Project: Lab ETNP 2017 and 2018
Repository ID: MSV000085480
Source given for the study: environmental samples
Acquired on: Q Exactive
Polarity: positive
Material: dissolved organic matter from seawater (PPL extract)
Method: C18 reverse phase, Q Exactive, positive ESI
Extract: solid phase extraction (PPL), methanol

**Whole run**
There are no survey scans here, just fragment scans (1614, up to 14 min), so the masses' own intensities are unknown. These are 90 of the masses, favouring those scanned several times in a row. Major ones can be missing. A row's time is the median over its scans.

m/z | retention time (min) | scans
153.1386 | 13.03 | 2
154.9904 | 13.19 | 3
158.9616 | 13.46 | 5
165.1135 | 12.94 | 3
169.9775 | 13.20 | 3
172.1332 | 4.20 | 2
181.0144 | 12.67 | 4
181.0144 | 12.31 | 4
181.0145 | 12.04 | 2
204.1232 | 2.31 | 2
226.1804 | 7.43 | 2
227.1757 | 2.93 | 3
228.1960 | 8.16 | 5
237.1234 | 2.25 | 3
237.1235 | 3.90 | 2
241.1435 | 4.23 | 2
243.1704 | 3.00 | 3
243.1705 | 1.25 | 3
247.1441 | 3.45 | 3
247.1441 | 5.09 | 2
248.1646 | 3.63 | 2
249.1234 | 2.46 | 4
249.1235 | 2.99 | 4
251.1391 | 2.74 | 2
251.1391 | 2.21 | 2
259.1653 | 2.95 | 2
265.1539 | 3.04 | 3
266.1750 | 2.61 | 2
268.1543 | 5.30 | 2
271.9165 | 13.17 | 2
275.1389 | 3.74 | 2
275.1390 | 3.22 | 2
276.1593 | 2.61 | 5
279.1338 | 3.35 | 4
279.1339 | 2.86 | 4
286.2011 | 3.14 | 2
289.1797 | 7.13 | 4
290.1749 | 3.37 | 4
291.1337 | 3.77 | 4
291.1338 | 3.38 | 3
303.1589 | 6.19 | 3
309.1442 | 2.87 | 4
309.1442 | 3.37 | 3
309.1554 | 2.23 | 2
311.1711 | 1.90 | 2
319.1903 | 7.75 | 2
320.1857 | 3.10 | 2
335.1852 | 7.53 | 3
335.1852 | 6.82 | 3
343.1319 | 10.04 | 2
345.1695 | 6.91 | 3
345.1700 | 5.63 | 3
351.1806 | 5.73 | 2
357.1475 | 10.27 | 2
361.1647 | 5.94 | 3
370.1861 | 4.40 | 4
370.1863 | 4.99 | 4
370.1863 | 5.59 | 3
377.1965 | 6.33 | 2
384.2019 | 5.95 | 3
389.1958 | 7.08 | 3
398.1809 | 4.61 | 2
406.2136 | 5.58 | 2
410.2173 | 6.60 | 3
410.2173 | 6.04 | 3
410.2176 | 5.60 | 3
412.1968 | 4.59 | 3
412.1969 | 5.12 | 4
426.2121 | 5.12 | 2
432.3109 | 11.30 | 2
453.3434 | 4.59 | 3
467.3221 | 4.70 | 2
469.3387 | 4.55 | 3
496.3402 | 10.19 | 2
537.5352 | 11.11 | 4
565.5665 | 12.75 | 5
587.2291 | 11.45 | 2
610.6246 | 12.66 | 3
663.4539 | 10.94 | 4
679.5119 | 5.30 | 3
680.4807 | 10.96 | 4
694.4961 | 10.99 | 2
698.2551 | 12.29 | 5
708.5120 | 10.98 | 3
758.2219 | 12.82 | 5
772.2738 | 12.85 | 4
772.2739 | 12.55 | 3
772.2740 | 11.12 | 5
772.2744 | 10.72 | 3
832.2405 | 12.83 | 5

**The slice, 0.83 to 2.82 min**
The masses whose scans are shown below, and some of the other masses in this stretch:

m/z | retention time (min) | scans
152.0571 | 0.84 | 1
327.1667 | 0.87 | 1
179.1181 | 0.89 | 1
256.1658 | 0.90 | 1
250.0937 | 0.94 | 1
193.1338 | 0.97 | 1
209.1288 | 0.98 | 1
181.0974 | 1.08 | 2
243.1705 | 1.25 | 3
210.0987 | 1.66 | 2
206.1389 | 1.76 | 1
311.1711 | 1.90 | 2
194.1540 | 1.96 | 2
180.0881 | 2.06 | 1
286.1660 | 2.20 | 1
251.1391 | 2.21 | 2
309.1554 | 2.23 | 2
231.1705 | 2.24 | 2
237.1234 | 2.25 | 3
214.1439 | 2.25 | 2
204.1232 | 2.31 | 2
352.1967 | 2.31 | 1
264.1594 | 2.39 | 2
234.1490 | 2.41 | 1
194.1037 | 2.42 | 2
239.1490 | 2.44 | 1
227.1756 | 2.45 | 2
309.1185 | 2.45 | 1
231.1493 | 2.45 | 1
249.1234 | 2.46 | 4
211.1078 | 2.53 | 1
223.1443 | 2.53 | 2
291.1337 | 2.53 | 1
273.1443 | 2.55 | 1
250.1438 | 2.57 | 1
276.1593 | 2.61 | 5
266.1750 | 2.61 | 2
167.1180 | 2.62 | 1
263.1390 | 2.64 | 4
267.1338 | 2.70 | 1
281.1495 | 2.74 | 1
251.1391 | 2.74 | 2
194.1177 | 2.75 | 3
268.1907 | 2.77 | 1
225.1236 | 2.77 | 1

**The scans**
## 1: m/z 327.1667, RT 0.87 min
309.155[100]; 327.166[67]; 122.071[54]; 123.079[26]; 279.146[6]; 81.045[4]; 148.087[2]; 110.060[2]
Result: Ion formula probably C14H23N4O5+.
Peaks: 81.045 = C4H5N2+; 122.071 = C6H8N3+; 123.079 = C6H9N3+•; 279.146 = C13H19N4O3+ (CH4O2 lost); 309.155 = C14H21N4O4+ (H2O lost); 327.166 = precursor

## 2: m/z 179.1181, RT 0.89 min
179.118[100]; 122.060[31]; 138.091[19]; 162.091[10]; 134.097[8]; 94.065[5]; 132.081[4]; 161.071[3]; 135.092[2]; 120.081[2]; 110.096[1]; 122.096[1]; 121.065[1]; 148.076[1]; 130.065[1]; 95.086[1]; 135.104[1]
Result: The ion is C10H15N2O+.
Peaks: 94.065 = C6H8N+ (C4H7NO lost); 110.096 = C7H12N+ (C3H3NO lost); 120.081 = C8H10N+ (C2H5NO lost); 121.065 = C8H9O+ (C2H6N2 lost); 122.060 = C7H8NO+ (C3H7N lost); 122.096 = C8H12N+ (C2H3NO lost); 130.065 = C9H8N+; 132.081 = C9H10N+ (CH5NO lost); 134.097 = C9H12N+ (CH3NO lost); 135.092 = C8H11N2+ (C2H4O lost); 138.091 = C8H12NO+ (C2H3N lost); 148.076 = C9H10NO+ (CH5N lost); 162.091 = C10H12NO+ (NH3 lost); 179.118 = precursor

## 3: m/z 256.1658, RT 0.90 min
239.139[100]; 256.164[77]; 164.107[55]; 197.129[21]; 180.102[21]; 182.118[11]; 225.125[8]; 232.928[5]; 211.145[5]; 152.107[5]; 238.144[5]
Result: The ion is C12H22N3O3+.
Peaks: 152.107 = C9H14NO+; 164.107 = C10H14NO+ (C2H8N2O2 lost); 180.102 = C10H14NO2+ (C2H8N2O lost); 182.118 = C10H16NO2+ (C2H6N2O lost); 197.129 = C10H17N2O2+ (C2H5NO lost); 211.145 = C11H19N2O2+ (CH3NO lost); 239.139 = C12H19N2O3+ (NH3 lost); 256.164 = precursor

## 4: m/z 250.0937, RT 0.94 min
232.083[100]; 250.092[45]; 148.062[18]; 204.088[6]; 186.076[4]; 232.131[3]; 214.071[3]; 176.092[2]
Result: C10H12N5O3+; most likely C10H11N5O3 as [M+H]+. No structure assigned.
Peaks: 148.062 = C6H6N5+; 204.088 = C9H10N5O+ (CH2O2 lost); 232.083 = C10H10N5O2+ (H2O lost); 250.092 = precursor
Ranked candidates for C10H11N5O3 [M+H]+: O=C(O)C(=CCNc1ncnc2nc[nH]c12)CO (in silico) (8%); 8,5'-Cyclo-2'-deoxyadenosine, Nc1ncnc2c1nc1n2C2CC(O)C(O2)C1O (6%); none of these (86%)

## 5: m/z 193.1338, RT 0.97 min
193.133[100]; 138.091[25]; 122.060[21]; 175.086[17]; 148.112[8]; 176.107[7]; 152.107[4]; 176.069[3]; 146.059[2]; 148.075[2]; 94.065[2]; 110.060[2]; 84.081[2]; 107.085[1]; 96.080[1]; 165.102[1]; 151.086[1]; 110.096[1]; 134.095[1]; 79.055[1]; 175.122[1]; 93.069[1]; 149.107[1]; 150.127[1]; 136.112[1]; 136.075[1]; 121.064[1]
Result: The ion is C11H17N2O+.
Peaks: 84.081 = C5H10N+; 94.065 = C6H8N+ (C5H9NO lost); 96.080 = C6H10N+ (C5H7NO lost); 107.085 = C8H11+ (C3H6N2O lost); 110.060 = C6H8NO+ (C5H9N lost); 122.060 = C7H8NO+ (C4H9N lost); 138.091 = C8H12NO+ (C3H5N lost); 148.075 = C9H10NO+ (C2H7N lost); 148.112 = C10H14N+ (CH3NO lost); 152.107 = C9H14NO+ (C2H3N lost); 165.102 = C9H13N2O+ (C2H4 lost); 176.107 = C11H14NO+ (NH3 lost); 193.133 = precursor

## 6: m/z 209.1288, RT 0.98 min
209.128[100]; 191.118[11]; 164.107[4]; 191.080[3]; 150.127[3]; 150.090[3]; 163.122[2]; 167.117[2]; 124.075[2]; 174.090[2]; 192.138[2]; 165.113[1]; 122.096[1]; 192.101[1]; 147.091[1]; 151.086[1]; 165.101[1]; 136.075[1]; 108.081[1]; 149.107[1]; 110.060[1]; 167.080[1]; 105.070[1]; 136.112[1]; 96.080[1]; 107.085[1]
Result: Ion formula probably C11H17N2O2+.
Peaks: 96.080 = C6H10N+; 105.070 = C8H9+; 107.085 = C8H11+; 108.081 = C7H10N+; 110.060 = C6H8NO+ (C5H9NO lost); 122.096 = C8H12N+ (C3H5NO2 lost); 124.075 = C7H10NO+ (C4H7NO lost); 136.075 = C8H10NO+ (C3H7NO lost); 136.112 = C9H14N+ (C2H3NO2 lost); 147.091 = C9H11N2+ (C2H6O2 lost); 149.107 = C9H13N2+ (C2H4O2 lost); 150.090 = C9H12NO+ (C2H5NO lost); 150.127 = C10H16N+ (CHNO2 lost); 151.086 = C8H11N2O+ (C3H6O lost); 163.122 = C10H15N2+ (CH2O2 lost); 164.107 = C10H14NO+ (CH3NO lost); 174.090 = C11H12NO+ (H2O + NH3 lost); 191.118 = C11H15N2O+ (H2O lost); 209.128 = precursor

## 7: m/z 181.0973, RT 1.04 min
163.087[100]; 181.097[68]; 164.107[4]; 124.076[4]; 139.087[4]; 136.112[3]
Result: The ion is C9H13N2O2+.
Peaks: 163.087 = C9H11N2O+ (H2O lost); 181.097 = precursor

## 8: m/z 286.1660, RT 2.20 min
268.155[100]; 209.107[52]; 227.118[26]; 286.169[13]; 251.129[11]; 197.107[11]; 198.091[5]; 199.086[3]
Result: Mass differences fit H2O to 268.155, H2O + NH3 to 251.129.

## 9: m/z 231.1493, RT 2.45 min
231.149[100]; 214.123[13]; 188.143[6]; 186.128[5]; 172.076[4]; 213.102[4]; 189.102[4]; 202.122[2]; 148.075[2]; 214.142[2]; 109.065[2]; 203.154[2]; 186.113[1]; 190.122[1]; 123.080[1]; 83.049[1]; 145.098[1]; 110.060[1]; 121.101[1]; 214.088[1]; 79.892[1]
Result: The ion is C14H19N2O+.
Peaks: 83.049 = C5H7O+; 109.065 = C7H9O+; 110.060 = C6H8NO+; 121.101 = C9H13+; 123.080 = C8H11O+; 148.075 = C9H10NO+ (C5H9N lost); 172.076 = C11H10NO+ (C3H9N lost); 186.128 = C13H16N+ (CH3NO lost); 188.143 = C13H18N+ (HNCO lost); 189.102 = C11H13N2O+ (C3H6 lost); 190.122 = C12H16NO+ (C2H3N lost); 202.122 = C13H16NO+ (CH3N lost); 203.154 = C13H19N2+ (CO lost); 214.123 = C14H16NO+ (NH3 lost); 231.149 = precursor

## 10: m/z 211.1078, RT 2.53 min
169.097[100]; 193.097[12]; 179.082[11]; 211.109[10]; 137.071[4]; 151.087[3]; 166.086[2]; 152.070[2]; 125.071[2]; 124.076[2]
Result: C10H15N2O3+; most likely C10H14N2O3 as [M+H]+. No structure assigned.
Peaks: 169.097 = C8H13N2O2+ (C2H2O lost); 179.082 = C9H11N2O2+ (CH4O lost); 193.097 = C10H13N2O2+ (H2O lost); 211.109 = precursor

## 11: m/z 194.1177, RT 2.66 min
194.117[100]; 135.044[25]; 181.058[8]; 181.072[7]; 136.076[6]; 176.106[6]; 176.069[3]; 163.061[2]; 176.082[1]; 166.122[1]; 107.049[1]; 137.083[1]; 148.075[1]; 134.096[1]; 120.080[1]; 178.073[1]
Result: The ion is C11H16NO2+.
Peaks: 107.049 = C7H7O+ (C4H9NO lost); 135.044 = C8H7O2+ (C3H9N lost); 136.076 = C8H10NO+ (C3H6O lost); 166.122 = C10H16NO+ (CO lost); 176.106 = C11H14NO+ (H2O lost); 194.117 = precursor

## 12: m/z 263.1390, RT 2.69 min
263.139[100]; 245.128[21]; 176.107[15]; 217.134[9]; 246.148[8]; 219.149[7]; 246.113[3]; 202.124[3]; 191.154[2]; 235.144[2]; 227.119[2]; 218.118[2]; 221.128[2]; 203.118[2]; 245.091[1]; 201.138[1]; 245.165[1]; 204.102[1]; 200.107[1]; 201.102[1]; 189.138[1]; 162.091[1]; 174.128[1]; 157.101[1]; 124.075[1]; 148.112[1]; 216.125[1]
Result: The ion is C14H19N2O3+.
Peaks: 176.107 = C11H14NO+ (C3H5NO2 lost); 191.154 = C12H19N2+ (C2O3 lost); 201.138 = C13H17N2+ (CH2O3 lost); 203.118 = C12H15N2O+ (C2H4O2 lost); 204.102 = C12H14NO2+ (C2H5NO lost); 217.134 = C13H17N2O+ (CH2O2 lost); 218.118 = C13H16NO2+ (CH3NO lost); 219.149 = C13H19N2O+ (CO2 lost); 221.128 = C12H17N2O2+ (C2H2O lost); 227.119 = C14H15N2O+ (2 H2O lost); 235.144 = C13H19N2O2+ (CO lost); 245.128 = C14H17N2O2+ (H2O lost); 246.113 = C14H16NO3+ (NH3 lost); 263.139 = precursor

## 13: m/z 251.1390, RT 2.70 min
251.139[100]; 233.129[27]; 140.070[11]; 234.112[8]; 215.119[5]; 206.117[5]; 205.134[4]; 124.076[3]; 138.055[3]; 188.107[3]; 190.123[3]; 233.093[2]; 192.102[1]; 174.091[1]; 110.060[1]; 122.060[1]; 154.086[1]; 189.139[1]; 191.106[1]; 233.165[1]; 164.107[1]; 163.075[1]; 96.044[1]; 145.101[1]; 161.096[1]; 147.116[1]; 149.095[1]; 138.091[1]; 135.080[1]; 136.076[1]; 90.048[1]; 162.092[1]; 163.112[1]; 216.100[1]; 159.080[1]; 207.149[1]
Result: The ion is C13H19N2O3+.
Peaks: 110.060 = C6H8NO+; 122.060 = C7H8NO+; 124.076 = C7H10NO+; 138.055 = C7H8NO2+; 140.070 = C7H10NO2+; 154.086 = C8H12NO2+ (C5H7NO lost); 174.091 = C11H12NO+ (C2H7NO2 lost); 188.107 = C12H14NO+ (CH5NO2 lost); 189.139 = C12H17N2+ (CH2O3 lost); 190.123 = C12H16NO+ (CH3NO2 lost); 191.106 = C12H15O2+ (CH4N2O lost); 192.102 = C11H14NO2+ (C2H5NO lost); 205.134 = C12H17N2O+ (CH2O2 lost); 206.117 = C12H16NO2+ (CH3NO lost); 233.129 = C13H17N2O2+ (H2O lost); 234.112 = C13H16NO3+ (NH3 lost); 251.139 = precursor

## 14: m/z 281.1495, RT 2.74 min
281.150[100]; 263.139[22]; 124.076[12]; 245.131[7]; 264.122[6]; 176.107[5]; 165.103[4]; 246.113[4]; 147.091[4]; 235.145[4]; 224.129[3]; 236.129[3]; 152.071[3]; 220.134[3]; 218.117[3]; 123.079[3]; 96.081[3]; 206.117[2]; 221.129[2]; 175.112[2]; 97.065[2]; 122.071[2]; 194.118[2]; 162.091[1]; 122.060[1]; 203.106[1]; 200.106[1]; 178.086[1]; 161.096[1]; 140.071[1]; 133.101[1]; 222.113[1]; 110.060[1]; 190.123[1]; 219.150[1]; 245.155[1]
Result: The ion is C14H21N2O4+.
Peaks: 96.081 = C6H10N+; 97.065 = C6H9O+; 122.060 = C7H8NO+; 124.076 = C7H10NO+; 133.101 = C10H13+; 140.071 = C7H10NO2+; 147.091 = C9H11N2+; 152.071 = C8H10NO2+; 161.096 = C11H13O+; 162.091 = C10H12NO+; 165.103 = C9H13N2O+; 175.112 = C12H15O+; 176.107 = C11H14NO+; 178.086 = C10H12NO2+; 194.118 = C11H16NO2+ (C3H5NO2 lost); 200.106 = C13H14NO+; 203.106 = C13H15O2+ (CH6N2O2 lost); 206.117 = C12H16NO2+ (C2H5NO2 lost); 218.117 = C13H16NO2+ (CH5NO2 lost); 220.134 = C13H18NO2+ (CH3NO2 lost); 222.113 = C12H16NO3+ (C2H5NO lost); 224.129 = C12H18NO3+ (C2H3NO lost); 236.129 = C13H18NO3+ (CH3NO lost); 246.113 = C14H16NO3+ (H2O + NH3 lost); 263.139 = C14H19N2O3+ (H2O lost); 281.150 = precursor

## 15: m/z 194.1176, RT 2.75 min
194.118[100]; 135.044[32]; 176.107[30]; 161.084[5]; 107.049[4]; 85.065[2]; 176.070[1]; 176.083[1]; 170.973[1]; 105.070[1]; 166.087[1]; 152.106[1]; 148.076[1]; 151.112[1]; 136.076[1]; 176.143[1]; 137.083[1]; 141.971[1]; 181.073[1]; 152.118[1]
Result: The ion is C11H16NO2+.
Peaks: 85.065 = C5H9O+; 107.049 = C7H7O+ (C4H9NO lost); 135.044 = C8H7O2+ (C3H9N lost); 161.084 = C10H11NO+•; 176.107 = C11H14NO+ (H2O lost); 194.118 = precursor

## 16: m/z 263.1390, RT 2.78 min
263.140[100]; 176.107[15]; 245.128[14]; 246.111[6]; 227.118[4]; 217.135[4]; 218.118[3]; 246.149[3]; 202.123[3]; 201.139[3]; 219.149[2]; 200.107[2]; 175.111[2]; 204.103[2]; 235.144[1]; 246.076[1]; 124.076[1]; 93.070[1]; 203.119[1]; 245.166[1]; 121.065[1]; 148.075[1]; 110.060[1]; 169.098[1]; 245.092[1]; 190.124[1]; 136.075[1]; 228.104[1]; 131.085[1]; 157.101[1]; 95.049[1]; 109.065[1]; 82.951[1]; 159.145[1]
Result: The ion is C14H19N2O3+.
Peaks: 93.070 = C7H9+; 110.060 = C6H8NO+; 121.065 = C8H9O+; 124.076 = C7H10NO+; 131.085 = C10H11+; 136.075 = C8H10NO+; 148.075 = C9H10NO+; 169.098 = C8H13N2O2+ (C6H6O lost); 175.111 = C12H15O+ (C2H4N2O2 lost); 176.107 = C11H14NO+ (C3H5NO2 lost); 190.124 = C12H16NO+ (C2H3NO2 lost); 200.107 = C13H14NO+ (CH5NO2 lost); 201.139 = C13H17N2+ (CH2O3 lost); 202.123 = C13H16NO+ (CH3NO2 lost); 204.103 = C12H14NO2+ (C2H5NO lost); 218.118 = C13H16NO2+ (CH3NO lost); 219.149 = C13H19N2O+ (CO2 lost); 227.118 = C14H15N2O+ (2 H2O lost); 235.144 = C13H19N2O2+ (CO lost); 245.128 = C14H17N2O2+ (H2O lost); 263.140 = precursor

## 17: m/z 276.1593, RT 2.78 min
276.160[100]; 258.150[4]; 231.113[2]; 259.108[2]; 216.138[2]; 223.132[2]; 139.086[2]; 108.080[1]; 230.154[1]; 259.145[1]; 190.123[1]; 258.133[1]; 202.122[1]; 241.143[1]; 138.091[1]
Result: The ion is C16H22NO3+.
Peaks: 108.080 = C7H10N+; 138.091 = C8H12NO+; 190.123 = C12H16NO+ (C4H6O2 lost); 202.122 = C13H16NO+ (C3H6O2 lost); 216.138 = C14H18NO+ (C2H4O2 lost); 223.132 = C13H19O3+ (C3H3N lost); 230.154 = C15H20NO+ (CH2O2 lost); 258.150 = C16H20NO2+ (H2O lost); 276.160 = precursor
Ranked candidates for C16H21NO3 [M+H]+: Annotine, CC12CC34C5CCCN3CC=CC4(O)C1CC5OC2=O (13%); O=C1CC2=C(CCCN3CCC4=CCC(O)CC423)CO1 (6%); Annotinine, CC1CC23C4CCCN2CC2OC2C13C1CC4OC1=O (4%); none of these (77%)

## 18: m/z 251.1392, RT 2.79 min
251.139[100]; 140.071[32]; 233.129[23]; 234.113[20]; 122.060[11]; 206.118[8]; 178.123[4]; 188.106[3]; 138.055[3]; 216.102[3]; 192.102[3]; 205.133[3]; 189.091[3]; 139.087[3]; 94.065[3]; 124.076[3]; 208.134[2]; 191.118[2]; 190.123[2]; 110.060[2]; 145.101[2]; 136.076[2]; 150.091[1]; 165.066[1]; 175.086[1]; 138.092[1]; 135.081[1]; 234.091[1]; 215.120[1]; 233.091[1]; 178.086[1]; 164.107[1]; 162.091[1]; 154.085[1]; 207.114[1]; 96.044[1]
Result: C13H19N2O3+; most likely C13H18N2O3 as [M+H]+. No structure assigned.
Peaks: 94.065 = C6H8N+; 110.060 = C6H8NO+; 122.060 = C7H8NO+; 124.076 = C7H10NO+; 136.076 = C8H10NO+; 138.055 = C7H8NO2+; 139.087 = C7H11N2O+; 140.071 = C7H10NO2+; 145.101 = C11H13+; 178.123 = C11H16NO+ (C2H3NO2 lost); 188.106 = C12H14NO+ (CH5NO2 lost); 189.091 = C12H13O2+ (CH6N2O lost); 190.123 = C12H16NO+ (CH3NO2 lost); 191.118 = C11H15N2O+ (C2H4O2 lost); 192.102 = C11H14NO2+ (C2H5NO lost); 205.133 = C12H17N2O+ (CH2O2 lost); 206.118 = C12H16NO2+ (CH3NO lost); 208.134 = C12H18NO2+ (HNCO lost); 216.102 = C13H14NO2+ (H2O + NH3 lost); 233.129 = C13H17N2O2+ (H2O lost); 234.113 = C13H16NO3+ (NH3 lost); 251.139 = precursor

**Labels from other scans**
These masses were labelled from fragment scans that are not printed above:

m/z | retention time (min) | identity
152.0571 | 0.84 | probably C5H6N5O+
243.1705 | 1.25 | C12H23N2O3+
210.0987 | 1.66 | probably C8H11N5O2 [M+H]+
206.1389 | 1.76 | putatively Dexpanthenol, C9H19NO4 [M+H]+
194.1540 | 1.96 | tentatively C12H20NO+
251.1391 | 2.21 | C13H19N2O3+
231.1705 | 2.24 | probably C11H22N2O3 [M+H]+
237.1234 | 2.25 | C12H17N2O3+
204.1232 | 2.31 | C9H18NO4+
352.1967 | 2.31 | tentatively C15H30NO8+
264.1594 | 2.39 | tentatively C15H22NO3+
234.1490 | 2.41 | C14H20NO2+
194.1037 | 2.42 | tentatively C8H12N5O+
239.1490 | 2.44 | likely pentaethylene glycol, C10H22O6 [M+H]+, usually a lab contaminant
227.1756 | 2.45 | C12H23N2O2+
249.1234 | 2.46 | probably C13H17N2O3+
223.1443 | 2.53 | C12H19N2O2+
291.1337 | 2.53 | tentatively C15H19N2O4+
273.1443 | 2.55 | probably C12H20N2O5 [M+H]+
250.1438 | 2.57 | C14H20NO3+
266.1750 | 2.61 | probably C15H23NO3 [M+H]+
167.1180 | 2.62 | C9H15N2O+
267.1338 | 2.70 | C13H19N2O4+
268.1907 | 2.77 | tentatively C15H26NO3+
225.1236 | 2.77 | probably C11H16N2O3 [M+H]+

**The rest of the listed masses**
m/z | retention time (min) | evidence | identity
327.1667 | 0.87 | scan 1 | tentatively C14H23N4O5+
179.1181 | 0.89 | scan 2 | C10H15N2O+
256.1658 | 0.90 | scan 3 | C12H22N3O3+
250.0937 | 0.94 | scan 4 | probably C10H11N5O3 [M+H]+
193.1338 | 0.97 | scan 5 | C11H17N2O+
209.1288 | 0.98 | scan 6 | tentatively C11H17N2O2+
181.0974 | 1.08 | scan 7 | C9H13N2O2+
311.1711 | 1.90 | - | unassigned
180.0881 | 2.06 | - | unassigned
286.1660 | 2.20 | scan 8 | unassigned
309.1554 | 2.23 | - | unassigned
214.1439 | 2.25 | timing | probably [M+H-NH3]+ of the molecule that gives 231.1705 (C11H22N2O3)
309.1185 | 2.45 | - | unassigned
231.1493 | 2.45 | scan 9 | C14H19N2O+
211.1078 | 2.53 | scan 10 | probably C10H14N2O3 [M+H]+
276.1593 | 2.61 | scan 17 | C16H22NO3+
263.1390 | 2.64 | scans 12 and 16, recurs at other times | C14H19N2O3+ (perhaps background, or a peak's tail)
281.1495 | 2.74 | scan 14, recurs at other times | C14H21N2O4+ (perhaps background, or a peak's tail)
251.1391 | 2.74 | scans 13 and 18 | probably C13H18N2O3 [M+H]+
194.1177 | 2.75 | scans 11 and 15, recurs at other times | C11H16NO2+ (perhaps background, or a peak's tail)

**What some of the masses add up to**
- At 2.24 min, 2 masses probably come from one molecule, C11H22N2O3: 231.1705 [M+H]+ and 214.1439 [M+H-NH3]+.